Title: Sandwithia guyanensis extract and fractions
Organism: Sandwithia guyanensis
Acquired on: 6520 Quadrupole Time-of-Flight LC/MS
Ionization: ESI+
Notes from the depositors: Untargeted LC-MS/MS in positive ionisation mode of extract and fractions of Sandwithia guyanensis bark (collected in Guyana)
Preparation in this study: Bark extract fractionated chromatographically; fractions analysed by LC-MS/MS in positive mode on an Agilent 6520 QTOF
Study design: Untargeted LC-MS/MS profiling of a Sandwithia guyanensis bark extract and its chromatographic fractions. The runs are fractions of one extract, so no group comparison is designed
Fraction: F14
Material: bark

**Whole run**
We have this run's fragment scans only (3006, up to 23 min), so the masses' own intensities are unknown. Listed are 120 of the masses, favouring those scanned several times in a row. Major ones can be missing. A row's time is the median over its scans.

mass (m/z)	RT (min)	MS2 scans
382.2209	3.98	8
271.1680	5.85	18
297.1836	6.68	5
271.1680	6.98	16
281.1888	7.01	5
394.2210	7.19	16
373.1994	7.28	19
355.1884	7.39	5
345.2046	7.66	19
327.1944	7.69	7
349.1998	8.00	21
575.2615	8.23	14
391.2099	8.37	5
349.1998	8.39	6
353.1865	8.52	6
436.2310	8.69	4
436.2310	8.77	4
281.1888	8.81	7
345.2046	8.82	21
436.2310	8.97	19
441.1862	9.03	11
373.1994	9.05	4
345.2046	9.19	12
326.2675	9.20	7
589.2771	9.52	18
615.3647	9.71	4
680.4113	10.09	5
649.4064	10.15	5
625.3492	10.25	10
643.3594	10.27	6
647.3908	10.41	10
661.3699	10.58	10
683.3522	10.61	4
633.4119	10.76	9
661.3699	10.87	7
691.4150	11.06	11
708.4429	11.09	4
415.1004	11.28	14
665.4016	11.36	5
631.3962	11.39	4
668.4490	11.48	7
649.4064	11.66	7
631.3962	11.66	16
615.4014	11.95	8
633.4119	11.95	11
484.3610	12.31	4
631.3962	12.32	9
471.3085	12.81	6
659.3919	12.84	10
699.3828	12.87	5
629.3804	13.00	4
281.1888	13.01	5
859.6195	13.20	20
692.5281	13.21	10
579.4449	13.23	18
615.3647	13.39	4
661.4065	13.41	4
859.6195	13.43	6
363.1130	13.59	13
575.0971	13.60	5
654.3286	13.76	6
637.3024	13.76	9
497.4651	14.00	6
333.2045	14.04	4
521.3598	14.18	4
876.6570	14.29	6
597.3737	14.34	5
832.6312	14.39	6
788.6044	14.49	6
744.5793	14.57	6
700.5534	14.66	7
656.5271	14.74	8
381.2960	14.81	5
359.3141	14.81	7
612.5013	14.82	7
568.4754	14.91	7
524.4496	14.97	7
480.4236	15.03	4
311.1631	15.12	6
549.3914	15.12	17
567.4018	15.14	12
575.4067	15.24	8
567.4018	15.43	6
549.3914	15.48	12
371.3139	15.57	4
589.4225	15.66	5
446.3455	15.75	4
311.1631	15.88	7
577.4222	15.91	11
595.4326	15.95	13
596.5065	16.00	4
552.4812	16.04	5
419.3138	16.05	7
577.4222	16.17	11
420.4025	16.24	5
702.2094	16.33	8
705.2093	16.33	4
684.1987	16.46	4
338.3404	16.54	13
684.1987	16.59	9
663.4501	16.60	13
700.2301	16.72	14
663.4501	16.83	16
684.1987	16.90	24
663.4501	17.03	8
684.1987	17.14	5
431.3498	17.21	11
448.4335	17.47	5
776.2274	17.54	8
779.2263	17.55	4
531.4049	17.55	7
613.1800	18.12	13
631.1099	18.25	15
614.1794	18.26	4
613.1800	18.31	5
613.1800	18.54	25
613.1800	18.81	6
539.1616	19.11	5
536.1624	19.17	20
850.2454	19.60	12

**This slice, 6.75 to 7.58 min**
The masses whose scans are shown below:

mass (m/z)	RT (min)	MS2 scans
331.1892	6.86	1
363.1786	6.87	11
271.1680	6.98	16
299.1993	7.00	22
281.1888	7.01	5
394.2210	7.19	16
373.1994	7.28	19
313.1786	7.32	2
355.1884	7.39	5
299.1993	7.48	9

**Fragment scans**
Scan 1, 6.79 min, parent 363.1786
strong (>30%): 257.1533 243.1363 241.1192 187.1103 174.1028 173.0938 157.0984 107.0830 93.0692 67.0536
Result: The ion is C20H27O6+. This scan alone may not settle the call. Some main peaks are unassigned, so the spectrum may be mixed.

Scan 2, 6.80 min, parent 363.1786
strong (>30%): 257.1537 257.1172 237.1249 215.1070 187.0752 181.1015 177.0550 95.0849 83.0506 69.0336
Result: Ion C20H27O6+, likely [M+H]+ of C20H26O6; structure open.
Peaks:
- 69.0336 C4H5O+
- 95.0849 C7H11+
- 177.0550 C10H9O3+
- 181.1015 C14H13+
- 187.0752 C12H11O2+
- 215.1070 C14H15O2+
- 257.1172 C16H17O3+
- 257.1537 C17H21O2+

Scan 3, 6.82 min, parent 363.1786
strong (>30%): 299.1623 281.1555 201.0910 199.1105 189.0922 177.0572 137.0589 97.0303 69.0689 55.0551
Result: Ion C20H27O6+, likely [M+H]+ of C20H26O6; structure open.

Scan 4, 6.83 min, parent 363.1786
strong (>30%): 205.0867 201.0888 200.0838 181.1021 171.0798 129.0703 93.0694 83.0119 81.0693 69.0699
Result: Ion C20H27O6+, likely [M+H]+ of C20H26O6; structure open.
Peaks:
- 69.0699 C5H9+
- 81.0693 C6H9+
- 83.0119 C4H3O2+
- 93.0694 C7H9+
- 129.0703 C10H9+
- 171.0798 C12H11O+
- 181.1021 C14H13+
- 200.0838 C13H12O2+•
- 205.0867 C12H13O3+

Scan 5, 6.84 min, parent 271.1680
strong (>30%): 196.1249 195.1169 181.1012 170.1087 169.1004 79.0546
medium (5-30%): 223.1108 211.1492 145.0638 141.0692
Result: The ion is C18H23O2+.
Peaks:
- 79.0546 C6H7+
- 141.0692 C11H9+
- 169.1004 C13H13+
- 170.1087 C13H14+•
- 181.1012 C14H13+
- 195.1169 C15H15+
- 196.1249 C15H16+•
- 223.1108 C16H15O+

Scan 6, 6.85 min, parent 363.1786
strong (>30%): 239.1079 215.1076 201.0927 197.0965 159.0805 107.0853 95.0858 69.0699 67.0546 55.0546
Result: Ion C20H27O6+, likely [M+H]+ of C20H26O6; structure open.
Possible structures for C20H26O6 [M+H]+ (probability):
- CC(C)C1=C(O)C2=C(C(=O)C1=O)C13CCCC(C)(C(O)OC1)C3CC2O, p=0.42
- CC(C)C1=C(O)C2=C(C(=O)C1=O)C13CCCC(C)(COC1O)C3CC2O, p=0.08
- CC(C)C1=C(O)C2=C(C(=O)C1=O)C13CCCC(C)(C)C1C(O)C2OC3O, p=0.08
- something else, p=0.42
Peaks:
- 55.0546 C4H7+
- 67.0546 C5H7+
- 69.0699 C5H9+
- 95.0858 C7H11+
- 107.0853 C8H11+
- 159.0805 C11H11O+
- 197.0965 C14H13O+
- 215.1076 C14H15O2+

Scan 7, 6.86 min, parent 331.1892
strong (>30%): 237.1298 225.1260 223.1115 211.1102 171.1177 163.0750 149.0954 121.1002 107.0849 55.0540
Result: Ion C20H27O4+, likely [M+H]+ of C20H26O4; structure open.
Peaks:
- 55.0540 C4H7+
- 107.0849 C8H11+
- 121.1002 C9H13+
- 149.0954 C10H13O+
- 163.0750 C10H11O2+
- 171.1177 C13H15+

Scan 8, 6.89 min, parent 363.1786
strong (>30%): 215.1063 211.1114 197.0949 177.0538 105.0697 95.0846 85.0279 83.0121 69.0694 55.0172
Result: Ion C20H27O6+, likely [M+H]+ of C20H26O6; structure open.
Possible structures for C20H26O6 [M+H]+ (probability):
- Enmein, C=C1C(=O)C23CC1CCC2C12COC(O)C1C(C)(C)C(O)CC2OC3=O, p=0.31
- C=C1C(=O)OC2CC(C)=CC(=O)CC(C)C(OC(=O)C(C)=CC)C(O)C12, p=0.12
- C=C1C(=O)OC2C=C(C)CCC=C(C)C(OC(=O)C3(C)OC3C)C(O)C12, p=0.06
- something else, p=0.51
Peaks:
- 55.0172 C3H3O+
- 69.0694 C5H9+
- 83.0121 C4H3O2+
- 85.0279 C4H5O2+
- 95.0846 C7H11+
- 105.0697 C8H9+
- 177.0538 C10H9O3+
- 211.1114 C15H15O+
- 215.1063 C14H15O2+

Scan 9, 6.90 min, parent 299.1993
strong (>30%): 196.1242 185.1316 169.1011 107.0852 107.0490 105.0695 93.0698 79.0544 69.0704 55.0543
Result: The ion is C20H27O2+.
Peaks:
- 55.0543 C4H7+
- 69.0704 C5H9+
- 79.0544 C6H7+
- 93.0698 C7H9+
- 105.0695 C8H9+
- 107.0490 C7H7O+
- 107.0852 C8H11+
- 169.1011 C13H13+
- 185.1316 C14H17+
- 196.1242 C15H16+•

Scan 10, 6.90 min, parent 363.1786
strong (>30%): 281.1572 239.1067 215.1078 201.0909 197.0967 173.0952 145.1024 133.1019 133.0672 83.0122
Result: Ion C20H27O6+, likely [M+H]+ of C20H26O6; structure open.
Possible structures for C20H26O6 [M+H]+ (probability):
- Nodosin, C=C1C(=O)C23CC1CC(O)C2C12COC(O)C1C(C)(C)CCC2OC3=O, p=0.18
- something else, p=0.82
Peaks:
- 83.0122 C4H3O2+
- 133.1019 C10H13+
- 197.0967 C14H13O+
- 201.0909 C13H13O2+

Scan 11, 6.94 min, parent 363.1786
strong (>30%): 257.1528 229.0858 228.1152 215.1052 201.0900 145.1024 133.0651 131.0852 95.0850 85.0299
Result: Ion C20H27O6+, likely [M+H]+ of C20H26O6; structure open.
Possible structures for C20H26O6 [M+H]+ (probability):
- Nodosin, C=C1C(=O)C23CC1CC(O)C2C12COC(O)C1C(C)(C)CCC2OC3=O, p=0.19
- something else, p=0.81
Peaks:
- 95.0850 C7H11+
- 131.0852 C10H11+
- 133.0651 C9H9O+
- 228.1152 C15H16O2+•
- 229.0858 C14H13O3+
- 257.1528 C17H21O2+

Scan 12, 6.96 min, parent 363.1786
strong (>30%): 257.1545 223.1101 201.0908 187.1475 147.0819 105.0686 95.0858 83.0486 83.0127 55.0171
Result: Ion C20H27O6+, likely [M+H]+ of C20H26O6; structure open.
Peaks:
- 55.0171 C3H3O+
- 83.0127 C4H3O2+
- 83.0486 C5H7O+
- 95.0858 C7H11+
- 187.1475 C14H19+
- 201.0908 C13H13O2+
- 257.1545 C17H21O2+

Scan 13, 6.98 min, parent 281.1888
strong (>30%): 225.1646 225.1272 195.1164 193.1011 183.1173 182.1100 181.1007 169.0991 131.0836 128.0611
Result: Ion formula probably C20H25O+.
Peaks:
- 128.0611 C10H8+•
- 181.1007 C14H13+
- 182.1100 C14H14+•
- 183.1173 C14H15+
- 193.1011 C15H13+
- 195.1164 C15H15+
- 225.1272 C16H17O+
- 225.1646 C17H21+

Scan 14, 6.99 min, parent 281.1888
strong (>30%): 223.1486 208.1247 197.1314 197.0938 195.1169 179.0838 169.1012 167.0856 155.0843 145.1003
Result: Ion formula probably C20H25O+. This scan alone may not settle the call.
Peaks:
- 145.1003 C11H13+
- 167.0856 C13H11+
- 169.1012 C13H13+
- 195.1169 C15H15+
- 208.1247 C16H16+•
- 223.1486 C17H19+

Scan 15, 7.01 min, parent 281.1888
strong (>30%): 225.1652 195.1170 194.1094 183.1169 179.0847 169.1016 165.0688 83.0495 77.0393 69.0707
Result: Ion formula probably C20H25O+.
Peaks:
- 69.0707 C5H9+
- 77.0393 C6H5+
- 83.0495 C5H7O+
- 169.1016 C13H13+
- 179.0847 C14H11+
- 183.1169 C14H15+
- 194.1094 C15H14+•
- 195.1170 C15H15+

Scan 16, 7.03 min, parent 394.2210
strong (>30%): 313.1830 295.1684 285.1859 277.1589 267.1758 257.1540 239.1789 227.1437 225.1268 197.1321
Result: Ion formula probably C21H32NO6+.
Peaks:
- 197.1321 C15H17+
- 227.1437 C16H19O+
- 239.1789 C18H23+
- 257.1540 C17H21O2+
- 277.1589 C20H21O+
- 285.1859 C19H25O2+
- 295.1684 C20H23O2+

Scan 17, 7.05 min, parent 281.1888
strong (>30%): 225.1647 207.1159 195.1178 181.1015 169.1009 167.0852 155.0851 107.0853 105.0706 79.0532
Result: Ion formula probably C20H25O+.
Peaks:
- 105.0706 C8H9+
- 107.0853 C8H11+
- 155.0851 C12H11+
- 167.0852 C13H11+
- 169.1009 C13H13+
- 181.1015 C14H13+
- 195.1178 C15H15+
- 225.1647 C17H21+

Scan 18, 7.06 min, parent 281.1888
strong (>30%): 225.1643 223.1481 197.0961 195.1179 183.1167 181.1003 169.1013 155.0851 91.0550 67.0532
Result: Ion formula probably C20H25O+.
Peaks:
- 91.0550 C7H7+
- 155.0851 C12H11+
- 169.1013 C13H13+
- 181.1003 C14H13+
- 183.1167 C14H15+
- 197.0961 C14H13O+
- 223.1481 C17H19+
- 225.1643 C17H21+

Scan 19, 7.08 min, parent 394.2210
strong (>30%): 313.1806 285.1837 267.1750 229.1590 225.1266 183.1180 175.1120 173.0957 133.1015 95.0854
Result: Ion formula probably C21H32NO6+.
Peaks:
- 95.0854 C7H11+
- 133.1015 C10H13+
- 173.0957 C12H13O+
- 175.1120 C12H15O+
- 229.1590 C16H21O+
- 267.1750 C19H23O+
- 285.1837 C19H25O2+
- 313.1806 C20H25O3+

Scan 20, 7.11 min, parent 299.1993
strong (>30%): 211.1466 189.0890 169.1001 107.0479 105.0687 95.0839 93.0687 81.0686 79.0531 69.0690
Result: Ion formula probably C20H27O2+.

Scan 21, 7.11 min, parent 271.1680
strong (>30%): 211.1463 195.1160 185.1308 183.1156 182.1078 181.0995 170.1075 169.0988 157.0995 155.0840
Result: Ion formula probably C18H23O2+.

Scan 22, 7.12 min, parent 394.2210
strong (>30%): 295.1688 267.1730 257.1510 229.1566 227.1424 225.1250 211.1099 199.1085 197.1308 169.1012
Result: Ion formula probably C21H32NO6+. This scan alone may not settle the call.

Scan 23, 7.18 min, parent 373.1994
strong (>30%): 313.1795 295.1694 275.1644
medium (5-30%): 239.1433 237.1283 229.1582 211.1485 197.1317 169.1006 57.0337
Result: The ion is C22H29O5+.
Peaks:
- 57.0337 C3H5O+
- 169.1006 C13H13+
- 197.1317 C15H17+
- 211.1485 C16H19+
- 229.1582 C16H21O+
- 237.1283 C17H17O+
- 239.1433 C17H19O+
- 275.1644 C17H23O3+
- 295.1694 C20H23O2+
- 313.1795 C20H25O3+

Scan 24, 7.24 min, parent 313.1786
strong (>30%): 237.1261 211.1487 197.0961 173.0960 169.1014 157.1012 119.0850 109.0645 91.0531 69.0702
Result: Ion C20H25O3+, likely [M+H]+ of C20H24O3; structure open.
Possible structures for C20H24O3 [M+H]+ (probability):
- Jatrophone, CC1=CC2=CC(C)CC23OC(=C(C)C3=O)CC(C)(C)C=CC1=O, p=0.04
- C=C(C)C1CCC(=C)C2C3=C(CC(C)C3=O)C(=O)OC(C)=CC12, p=0.04
- C=C(C)C1CCC(=C)C2C3=C(CC(C)C3=O)C(=O)C3(C)OC3C12, p=0.04
- something else, p=0.88
Peaks:
- 69.0702 C5H9+
- 109.0645 C7H9O+
- 119.0850 C9H11+
- 157.1012 C12H13+
- 169.1014 C13H13+
- 173.0960 C12H13O+
- 197.0961 C14H13O+
- 211.1487 C16H19+

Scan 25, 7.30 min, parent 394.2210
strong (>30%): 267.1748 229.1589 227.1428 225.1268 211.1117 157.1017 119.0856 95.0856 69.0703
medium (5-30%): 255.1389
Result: Ion C21H32NO6+, likely [M+NH4]+ of C21H28O6; structure open.
Possible structures for C21H28O6 [M+NH4]+ (probability):
- CC(C)C1=C(O)C2=C(C(=O)C1=O)C1(C)CCCC(C)(C)C1C(O)C2OC=O, p=0.10
- something else, p=0.90
Peaks:
- 69.0703 C5H9+
- 95.0856 C7H11+
- 119.0856 C9H11+
- 157.1017 C12H13+
- 211.1117 C15H15O+
- 227.1428 C16H19O+
- 229.1589 C16H21O+
- 267.1748 C19H23O+

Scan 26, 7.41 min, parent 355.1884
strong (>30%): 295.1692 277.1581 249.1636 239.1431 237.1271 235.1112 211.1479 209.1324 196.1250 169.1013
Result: The ion is C22H27O4+.
Peaks:
- 169.1013 C13H13+
- 196.1250 C15H16+•
- 209.1324 C16H17+
- 211.1479 C16H19+
- 235.1112 C17H15O+
- 237.1271 C17H17O+
- 239.1431 C17H19O+
- 249.1636 C19H21+
- 277.1581 C20H21O+
- 295.1692 C20H23O2+

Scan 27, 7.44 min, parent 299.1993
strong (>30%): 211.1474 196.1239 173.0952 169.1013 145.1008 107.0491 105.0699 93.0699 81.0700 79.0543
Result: The ion is C20H27O2+.
Peaks:
- 79.0543 C6H7+
- 81.0700 C6H9+
- 93.0699 C7H9+
- 105.0699 C8H9+
- 107.0491 C7H7O+
- 145.1008 C11H13+
- 169.1013 C13H13+
- 196.1239 C15H16+•
- 211.1474 C16H19+

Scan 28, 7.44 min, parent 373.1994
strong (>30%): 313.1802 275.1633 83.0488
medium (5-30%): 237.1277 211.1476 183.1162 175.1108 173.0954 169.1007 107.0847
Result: The ion is C22H29O5+.
Peaks:
- 83.0488 C5H7O+
- 107.0847 C8H11+
- 169.1007 C13H13+
- 173.0954 C12H13O+
- 175.1108 C12H15O+
- 183.1162 C14H15+
- 211.1476 C16H19+
- 237.1277 C17H17O+
- 275.1633 C17H23O3+
- 313.1802 C20H25O3+

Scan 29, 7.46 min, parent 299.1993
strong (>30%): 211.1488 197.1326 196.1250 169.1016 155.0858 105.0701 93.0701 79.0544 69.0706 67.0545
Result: The ion is C20H27O2+.
Peaks:
- 67.0545 C5H7+
- 69.0706 C5H9+
- 79.0544 C6H7+
- 93.0701 C7H9+
- 105.0701 C8H9+
- 155.0858 C12H11+
- 169.1016 C13H13+
- 196.1250 C15H16+•
- 197.1326 C15H17+
- 211.1488 C16H19+

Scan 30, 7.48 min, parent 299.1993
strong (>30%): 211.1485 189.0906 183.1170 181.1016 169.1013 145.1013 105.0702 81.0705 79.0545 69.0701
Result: The ion is C20H27O2+.
Peaks:
- 69.0701 C5H9+
- 79.0545 C6H7+
- 81.0705 C6H9+
- 105.0702 C8H9+
- 145.1013 C11H13+
- 169.1013 C13H13+
- 181.1016 C14H13+
- 183.1170 C14H15+
- 189.0906 C12H13O2+
- 211.1485 C16H19+

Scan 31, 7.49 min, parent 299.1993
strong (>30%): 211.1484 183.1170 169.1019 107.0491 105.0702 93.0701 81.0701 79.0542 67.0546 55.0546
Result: The ion is C20H27O2+.
Peaks:
- 55.0546 C4H7+
- 67.0546 C5H7+
- 79.0542 C6H7+
- 81.0701 C6H9+
- 93.0701 C7H9+
- 105.0702 C8H9+
- 107.0491 C7H7O+
- 169.1019 C13H13+
- 183.1170 C14H15+
- 211.1484 C16H19+

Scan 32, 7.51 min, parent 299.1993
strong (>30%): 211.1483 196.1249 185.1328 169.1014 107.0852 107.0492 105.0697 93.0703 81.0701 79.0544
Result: The ion is C20H27O2+.
Peaks:
- 79.0544 C6H7+
- 81.0701 C6H9+
- 93.0703 C7H9+
- 105.0697 C8H9+
- 107.0492 C7H7O+
- 107.0852 C8H11+
- 169.1014 C13H13+
- 185.1328 C14H17+
- 196.1249 C15H16+•
- 211.1483 C16H19+

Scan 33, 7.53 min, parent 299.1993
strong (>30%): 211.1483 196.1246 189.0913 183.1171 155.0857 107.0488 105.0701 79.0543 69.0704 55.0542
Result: The ion is C20H27O2+.
Peaks:
- 55.0542 C4H7+
- 69.0704 C5H9+
- 79.0543 C6H7+
- 105.0701 C8H9+
- 107.0488 C7H7O+
- 155.0857 C12H11+
- 183.1171 C14H15+
- 189.0913 C12H13O2+
- 196.1246 C15H16+•
- 211.1483 C16H19+

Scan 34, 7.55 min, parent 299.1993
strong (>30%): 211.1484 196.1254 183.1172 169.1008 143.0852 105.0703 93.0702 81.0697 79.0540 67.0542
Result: The ion is C20H27O2+.
Peaks:
- 67.0542 C5H7+
- 79.0540 C6H7+
- 81.0697 C6H9+
- 93.0702 C7H9+
- 105.0703 C8H9+
- 143.0852 C11H11+
- 169.1008 C13H13+
- 183.1172 C14H15+
- 196.1254 C15H16+•
- 211.1484 C16H19+

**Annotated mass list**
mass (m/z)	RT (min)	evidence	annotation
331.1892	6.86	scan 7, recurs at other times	probably C20H26O4 [M+H]+ (perhaps background, or a peak's tail)
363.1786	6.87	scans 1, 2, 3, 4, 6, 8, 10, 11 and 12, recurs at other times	probably C20H26O6 [M+H]+ (perhaps background, or a peak's tail)
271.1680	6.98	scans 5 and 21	C18H23O2+
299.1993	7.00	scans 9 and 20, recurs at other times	C20H27O2+ (perhaps background, or a peak's tail)
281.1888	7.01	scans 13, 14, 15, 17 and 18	tentatively C20H25O+
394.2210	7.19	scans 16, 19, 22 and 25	probably C21H28O6 [M+NH4]+
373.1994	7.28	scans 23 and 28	C22H29O5+
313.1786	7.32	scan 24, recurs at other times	probably C20H24O3 [M+H]+ (perhaps background, or a peak's tail)
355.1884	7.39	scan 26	C22H27O4+
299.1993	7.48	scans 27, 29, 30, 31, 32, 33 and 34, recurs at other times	C20H27O2+ (perhaps background, or a peak's tail)